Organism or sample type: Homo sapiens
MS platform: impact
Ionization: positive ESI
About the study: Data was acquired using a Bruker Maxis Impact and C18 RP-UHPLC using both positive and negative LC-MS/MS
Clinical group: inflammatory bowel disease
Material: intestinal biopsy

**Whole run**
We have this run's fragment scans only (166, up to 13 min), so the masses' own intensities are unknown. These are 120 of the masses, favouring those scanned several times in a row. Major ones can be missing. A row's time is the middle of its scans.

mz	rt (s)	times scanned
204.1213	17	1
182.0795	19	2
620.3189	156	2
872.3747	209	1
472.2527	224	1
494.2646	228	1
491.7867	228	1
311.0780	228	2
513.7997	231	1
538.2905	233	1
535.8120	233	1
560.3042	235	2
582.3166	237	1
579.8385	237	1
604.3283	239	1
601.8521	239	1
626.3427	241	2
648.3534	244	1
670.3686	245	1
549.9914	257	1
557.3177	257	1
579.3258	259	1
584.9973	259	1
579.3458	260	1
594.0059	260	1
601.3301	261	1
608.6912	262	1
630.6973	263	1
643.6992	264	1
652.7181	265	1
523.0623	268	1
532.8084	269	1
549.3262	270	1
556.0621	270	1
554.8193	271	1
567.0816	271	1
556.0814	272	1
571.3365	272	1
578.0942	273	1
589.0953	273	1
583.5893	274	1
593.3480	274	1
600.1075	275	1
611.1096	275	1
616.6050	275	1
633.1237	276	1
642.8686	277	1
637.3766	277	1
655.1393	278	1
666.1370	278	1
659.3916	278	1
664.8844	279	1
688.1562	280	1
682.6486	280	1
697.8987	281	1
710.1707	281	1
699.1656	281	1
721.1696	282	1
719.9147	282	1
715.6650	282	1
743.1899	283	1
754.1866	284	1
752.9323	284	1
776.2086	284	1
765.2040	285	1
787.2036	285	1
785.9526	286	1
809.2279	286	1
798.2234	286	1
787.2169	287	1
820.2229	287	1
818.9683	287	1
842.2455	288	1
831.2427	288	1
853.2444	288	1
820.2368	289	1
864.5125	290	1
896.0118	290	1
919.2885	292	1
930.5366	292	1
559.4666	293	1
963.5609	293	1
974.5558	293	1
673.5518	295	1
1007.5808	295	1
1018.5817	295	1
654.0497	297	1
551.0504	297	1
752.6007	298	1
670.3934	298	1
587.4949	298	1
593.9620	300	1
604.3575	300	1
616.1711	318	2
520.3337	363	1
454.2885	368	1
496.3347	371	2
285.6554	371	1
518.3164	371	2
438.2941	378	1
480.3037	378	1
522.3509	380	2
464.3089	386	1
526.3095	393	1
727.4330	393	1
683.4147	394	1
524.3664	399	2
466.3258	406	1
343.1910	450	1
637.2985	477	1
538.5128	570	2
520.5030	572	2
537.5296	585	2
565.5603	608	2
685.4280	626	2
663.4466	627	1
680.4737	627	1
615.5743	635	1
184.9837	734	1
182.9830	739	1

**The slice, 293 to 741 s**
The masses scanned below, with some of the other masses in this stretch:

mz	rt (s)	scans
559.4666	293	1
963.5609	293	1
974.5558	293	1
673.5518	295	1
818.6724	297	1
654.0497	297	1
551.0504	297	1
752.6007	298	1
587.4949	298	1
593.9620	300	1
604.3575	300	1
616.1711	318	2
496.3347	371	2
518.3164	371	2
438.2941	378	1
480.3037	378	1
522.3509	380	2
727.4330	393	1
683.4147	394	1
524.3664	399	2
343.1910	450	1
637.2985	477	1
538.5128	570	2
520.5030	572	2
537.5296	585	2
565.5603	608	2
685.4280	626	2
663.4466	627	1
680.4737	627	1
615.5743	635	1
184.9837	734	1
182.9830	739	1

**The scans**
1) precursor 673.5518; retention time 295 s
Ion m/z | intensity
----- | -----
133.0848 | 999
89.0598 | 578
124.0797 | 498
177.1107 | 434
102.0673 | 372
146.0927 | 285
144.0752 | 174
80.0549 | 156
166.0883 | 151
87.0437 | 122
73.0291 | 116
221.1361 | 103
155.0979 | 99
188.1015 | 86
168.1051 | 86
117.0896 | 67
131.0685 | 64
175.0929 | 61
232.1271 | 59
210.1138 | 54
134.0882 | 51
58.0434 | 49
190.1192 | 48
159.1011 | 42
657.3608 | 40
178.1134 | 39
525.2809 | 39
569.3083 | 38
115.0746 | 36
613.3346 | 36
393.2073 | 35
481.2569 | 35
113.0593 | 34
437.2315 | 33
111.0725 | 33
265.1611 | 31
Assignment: Fragments with one fitting formula: 89.0598 C4H9O2+, 87.0437 C4H7O2+, 73.0291 C3H5O2+. Commonly read as 89.0598 (polyethylene glycol unit), though other structures fit.

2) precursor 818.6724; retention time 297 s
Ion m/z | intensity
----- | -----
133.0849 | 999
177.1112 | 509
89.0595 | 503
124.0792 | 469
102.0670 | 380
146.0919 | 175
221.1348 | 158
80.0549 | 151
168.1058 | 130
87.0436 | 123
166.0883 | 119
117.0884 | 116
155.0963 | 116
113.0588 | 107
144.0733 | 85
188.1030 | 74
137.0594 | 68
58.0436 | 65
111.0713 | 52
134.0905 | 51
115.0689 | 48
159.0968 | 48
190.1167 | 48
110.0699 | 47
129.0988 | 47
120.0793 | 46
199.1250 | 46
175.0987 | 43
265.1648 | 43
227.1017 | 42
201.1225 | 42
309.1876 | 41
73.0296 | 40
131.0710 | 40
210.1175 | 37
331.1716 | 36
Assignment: Tentative composition C46H92NO10+. Estimated probability 0.55.
Peak assignments: 73.0296: C3H5O2+ | 87.0436: C4H7O2+ | 113.0588: C6H9O2+ | 120.0793: C8H10N+ | 137.0594: C8H9O2+ | 265.1648: C12H25O6+

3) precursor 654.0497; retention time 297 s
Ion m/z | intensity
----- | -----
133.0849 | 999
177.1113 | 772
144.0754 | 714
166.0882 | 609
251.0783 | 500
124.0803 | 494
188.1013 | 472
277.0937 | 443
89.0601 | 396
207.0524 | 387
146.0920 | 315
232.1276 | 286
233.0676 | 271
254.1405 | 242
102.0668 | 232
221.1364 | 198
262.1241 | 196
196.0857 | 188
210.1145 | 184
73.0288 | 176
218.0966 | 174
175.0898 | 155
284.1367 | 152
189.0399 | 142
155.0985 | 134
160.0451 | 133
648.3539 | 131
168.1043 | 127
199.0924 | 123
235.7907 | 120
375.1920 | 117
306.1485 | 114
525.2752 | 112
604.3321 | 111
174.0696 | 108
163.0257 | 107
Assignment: Fragments with one fitting formula: 89.0601 C4H9O2+, 73.0288 C3H5O2+. Commonly read as 89.0601 (polyethylene glycol unit), though other structures fit.

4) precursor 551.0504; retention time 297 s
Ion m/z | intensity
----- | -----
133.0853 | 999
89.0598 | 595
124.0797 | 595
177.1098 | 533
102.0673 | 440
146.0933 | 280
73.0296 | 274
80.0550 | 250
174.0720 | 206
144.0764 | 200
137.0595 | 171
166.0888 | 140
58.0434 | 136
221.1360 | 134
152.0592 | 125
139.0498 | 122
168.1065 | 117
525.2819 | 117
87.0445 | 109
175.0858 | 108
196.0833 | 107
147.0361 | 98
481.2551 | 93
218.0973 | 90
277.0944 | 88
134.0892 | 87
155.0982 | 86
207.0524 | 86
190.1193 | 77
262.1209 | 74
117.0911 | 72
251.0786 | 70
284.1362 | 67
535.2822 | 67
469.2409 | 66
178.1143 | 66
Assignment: Fragments with one fitting formula: 89.0598 C4H9O2+, 87.0445 C4H7O2+, 73.0296 C3H5O2+. Commonly read as 89.0598 (polyethylene glycol unit), though other structures fit.

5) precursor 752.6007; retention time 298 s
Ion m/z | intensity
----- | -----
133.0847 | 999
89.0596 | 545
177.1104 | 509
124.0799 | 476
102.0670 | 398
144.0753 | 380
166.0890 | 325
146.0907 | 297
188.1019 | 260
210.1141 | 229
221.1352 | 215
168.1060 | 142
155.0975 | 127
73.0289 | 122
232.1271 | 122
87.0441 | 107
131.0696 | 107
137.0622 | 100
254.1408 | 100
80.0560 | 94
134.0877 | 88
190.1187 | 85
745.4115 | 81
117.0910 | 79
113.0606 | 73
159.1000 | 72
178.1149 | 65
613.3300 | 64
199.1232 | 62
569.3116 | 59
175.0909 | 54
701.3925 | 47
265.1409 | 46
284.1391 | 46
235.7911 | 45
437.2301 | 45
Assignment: Fragments with one fitting formula: 89.0596 C4H9O2+, 87.0441 C4H7O2+, 73.0289 C3H5O2+. Commonly read as 89.0596 (polyethylene glycol unit), though other structures fit.

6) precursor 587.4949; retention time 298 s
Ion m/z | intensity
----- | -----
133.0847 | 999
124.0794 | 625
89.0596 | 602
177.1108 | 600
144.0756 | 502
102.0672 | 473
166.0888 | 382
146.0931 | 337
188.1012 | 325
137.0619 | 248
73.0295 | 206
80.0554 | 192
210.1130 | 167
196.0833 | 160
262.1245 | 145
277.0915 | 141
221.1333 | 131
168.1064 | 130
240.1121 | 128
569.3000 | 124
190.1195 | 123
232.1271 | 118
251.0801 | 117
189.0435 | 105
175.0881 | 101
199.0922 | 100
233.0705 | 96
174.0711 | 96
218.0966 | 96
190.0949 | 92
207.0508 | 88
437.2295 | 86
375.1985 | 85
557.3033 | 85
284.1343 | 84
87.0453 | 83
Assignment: Fragments with one fitting formula: 89.0596 C4H9O2+, 87.0453 C4H7O2+, 73.0295 C3H5O2+. Commonly read as 89.0596 (polyethylene glycol unit), though other structures fit.

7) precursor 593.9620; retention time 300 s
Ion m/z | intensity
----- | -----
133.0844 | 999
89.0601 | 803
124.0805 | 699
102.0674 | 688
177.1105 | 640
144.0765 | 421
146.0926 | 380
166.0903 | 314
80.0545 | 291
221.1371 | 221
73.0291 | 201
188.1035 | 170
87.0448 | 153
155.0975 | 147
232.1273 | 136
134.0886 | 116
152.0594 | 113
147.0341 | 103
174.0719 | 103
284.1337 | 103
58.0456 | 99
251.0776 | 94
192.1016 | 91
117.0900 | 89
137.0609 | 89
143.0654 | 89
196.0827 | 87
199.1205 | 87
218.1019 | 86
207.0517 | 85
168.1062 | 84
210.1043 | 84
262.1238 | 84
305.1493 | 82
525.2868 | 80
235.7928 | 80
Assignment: Fragments with one fitting formula: 89.0601 C4H9O2+, 87.0448 C4H7O2+, 73.0291 C3H5O2+. Commonly read as 89.0601 (polyethylene glycol unit), though other structures fit.

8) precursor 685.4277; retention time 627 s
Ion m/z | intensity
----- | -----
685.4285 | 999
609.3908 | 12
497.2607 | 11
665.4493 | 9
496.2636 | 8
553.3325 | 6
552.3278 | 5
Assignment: Tentative composition C42H63NaO4P+. Another ion of the same compound would help confirm this.

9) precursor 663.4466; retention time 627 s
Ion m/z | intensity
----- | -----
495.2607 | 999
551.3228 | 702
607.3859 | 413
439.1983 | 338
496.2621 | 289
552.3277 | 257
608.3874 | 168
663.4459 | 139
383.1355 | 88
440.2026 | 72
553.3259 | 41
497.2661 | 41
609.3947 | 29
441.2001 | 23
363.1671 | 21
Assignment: [M+H]+ of C42H63O4P, probably Tris(2,4-di-tert-butylphenyl)phosphate, CC(C)(C)c1ccc(OP(=O)(Oc2ccc(C(C)(C)C)cc2C(C)(C)C)Oc2ccc(C(C)(C)C)cc2C(C)(C)C)c(C(C)(C)C)c1. Estimated probability 0.84.
Peak assignments: 383.1355: C22H24O4P+ | 439.1983: C26H32O4P+ | 495.2607: C30H40O4P+ | 551.3228: C34H48O4P+ | 607.3859: C38H56O4P+ (C4H8 lost) | 663.4459: C42H64O4P+ precursor
Structure candidates for C42H63O4P [M+H]+, most likely first: Tris(2,4-di-tert-butylphenyl)phosphate, CC(C)(C)c1ccc(OP(=O)(Oc2ccc(C(C)(C)C)cc2C(C)(C)C)Oc2ccc(C(C)(C)C)cc2C(C)(C)C)c(C(C)(C)C)c1 0.84 | something else 0.16

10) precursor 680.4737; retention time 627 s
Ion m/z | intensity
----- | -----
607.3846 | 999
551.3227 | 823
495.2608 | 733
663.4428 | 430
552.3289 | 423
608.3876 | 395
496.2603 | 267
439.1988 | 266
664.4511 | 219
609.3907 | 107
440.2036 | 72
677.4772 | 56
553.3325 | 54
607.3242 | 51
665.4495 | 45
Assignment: Appears at about the same time as scan 9, and together they fit one molecule, C42H63O4P, as [M+H]+ there and [M+NH4]+ here. The ion is then C42H67NO4P+.
Peak assignments: 439.1988: C26H32O4P+ | 495.2608: C30H40O4P+ | 496.2603: C29H39NO4P+ | 551.3227: C34H48O4P+ | 552.3289: C33H47NO4P+ | 607.3846: C38H56O4P+ (C4H11N lost) | 664.4511: C41H63NO4P+ (CH4 lost)

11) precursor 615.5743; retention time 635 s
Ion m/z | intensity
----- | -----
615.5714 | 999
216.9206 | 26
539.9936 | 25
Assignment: The ion is C38H76N2NaO2+. Another ion of the same compound would help confirm this.

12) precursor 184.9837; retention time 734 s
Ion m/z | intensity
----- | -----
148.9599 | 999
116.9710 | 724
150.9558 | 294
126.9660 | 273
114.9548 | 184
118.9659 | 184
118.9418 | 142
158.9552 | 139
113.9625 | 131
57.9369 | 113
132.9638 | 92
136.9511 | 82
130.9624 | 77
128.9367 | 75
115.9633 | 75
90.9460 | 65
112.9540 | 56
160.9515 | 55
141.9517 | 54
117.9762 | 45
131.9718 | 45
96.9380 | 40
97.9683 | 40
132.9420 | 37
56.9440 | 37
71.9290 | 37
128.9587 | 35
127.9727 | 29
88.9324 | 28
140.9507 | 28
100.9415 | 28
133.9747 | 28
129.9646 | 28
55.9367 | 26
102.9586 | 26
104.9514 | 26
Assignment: Likely inorganic or metal-containing ion. Estimated probability 0.80.

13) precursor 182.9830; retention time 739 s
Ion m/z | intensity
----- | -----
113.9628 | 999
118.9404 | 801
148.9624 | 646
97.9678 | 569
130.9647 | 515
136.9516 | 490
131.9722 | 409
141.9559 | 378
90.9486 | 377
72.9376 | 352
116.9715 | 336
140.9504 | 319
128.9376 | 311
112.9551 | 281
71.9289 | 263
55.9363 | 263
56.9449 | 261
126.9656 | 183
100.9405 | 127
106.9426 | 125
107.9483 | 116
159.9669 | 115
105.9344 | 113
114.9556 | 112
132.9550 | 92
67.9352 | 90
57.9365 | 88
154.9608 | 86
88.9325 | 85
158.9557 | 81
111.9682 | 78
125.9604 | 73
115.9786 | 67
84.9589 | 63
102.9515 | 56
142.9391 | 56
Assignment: Likely inorganic or metal-containing ion. Estimated probability 0.80.

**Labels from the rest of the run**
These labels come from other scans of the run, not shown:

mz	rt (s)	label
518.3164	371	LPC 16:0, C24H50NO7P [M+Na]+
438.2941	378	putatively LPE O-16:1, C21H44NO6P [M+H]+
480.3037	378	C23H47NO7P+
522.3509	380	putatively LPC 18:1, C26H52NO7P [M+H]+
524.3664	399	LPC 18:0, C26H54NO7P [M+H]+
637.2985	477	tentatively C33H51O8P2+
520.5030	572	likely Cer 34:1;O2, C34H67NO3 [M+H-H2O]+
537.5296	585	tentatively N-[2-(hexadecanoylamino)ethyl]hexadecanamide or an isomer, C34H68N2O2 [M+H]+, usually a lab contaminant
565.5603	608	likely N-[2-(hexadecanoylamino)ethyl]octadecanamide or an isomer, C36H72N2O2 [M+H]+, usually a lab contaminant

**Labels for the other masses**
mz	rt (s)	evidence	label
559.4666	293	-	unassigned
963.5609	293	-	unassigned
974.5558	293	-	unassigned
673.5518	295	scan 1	unassigned
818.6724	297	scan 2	tentatively C46H92NO10+
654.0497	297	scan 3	unassigned
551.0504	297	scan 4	unassigned
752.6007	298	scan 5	unassigned
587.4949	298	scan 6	unassigned
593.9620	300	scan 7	unassigned
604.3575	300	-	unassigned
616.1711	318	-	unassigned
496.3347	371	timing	probably [M+H]+ of the molecule that gives 518.3164 (LPC 16:0)
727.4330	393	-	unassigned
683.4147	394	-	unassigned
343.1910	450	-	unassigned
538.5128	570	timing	probably [M+H]+ of the molecule that gives 520.5030 (likely Cer 34:1;O2)
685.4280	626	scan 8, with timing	probably [M+Na]+ of the molecule that gives 663.4466 (likely Tris(2,4-di-tert-butylphenyl)phosphate), usually a lab contaminant
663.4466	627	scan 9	likely Tris(2,4-di-tert-butylphenyl)phosphate, C42H63O4P [M+H]+, usually a lab contaminant
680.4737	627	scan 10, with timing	probably [M+NH4]+ of the molecule that gives 663.4466 (likely Tris(2,4-di-tert-butylphenyl)phosphate), usually a lab contaminant
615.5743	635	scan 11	probably C38H76N2NaO2+
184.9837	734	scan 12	probably an inorganic or metal-containing ion
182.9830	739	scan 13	probably an inorganic or metal-containing ion

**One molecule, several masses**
- At 371 s, 2 masses probably come from one molecule, LPC 16:0 (C24H50NO7P): 518.3164 [M+Na]+ and 496.3347 [M+H]+.
- At 572 s, 2 masses probably come from one molecule, likely Cer 34:1;O2 (C34H67NO3): 520.5030 [M+H-H2O]+ and 538.5128 [M+H]+.
- At 627 s, 3 masses probably come from one molecule, likely Tris(2,4-di-tert-butylphenyl)phosphate (C42H63O4P), usually a lab contaminant: 663.4466 [M+H]+, 685.4280 [M+Na]+ and 680.4737 [M+NH4]+.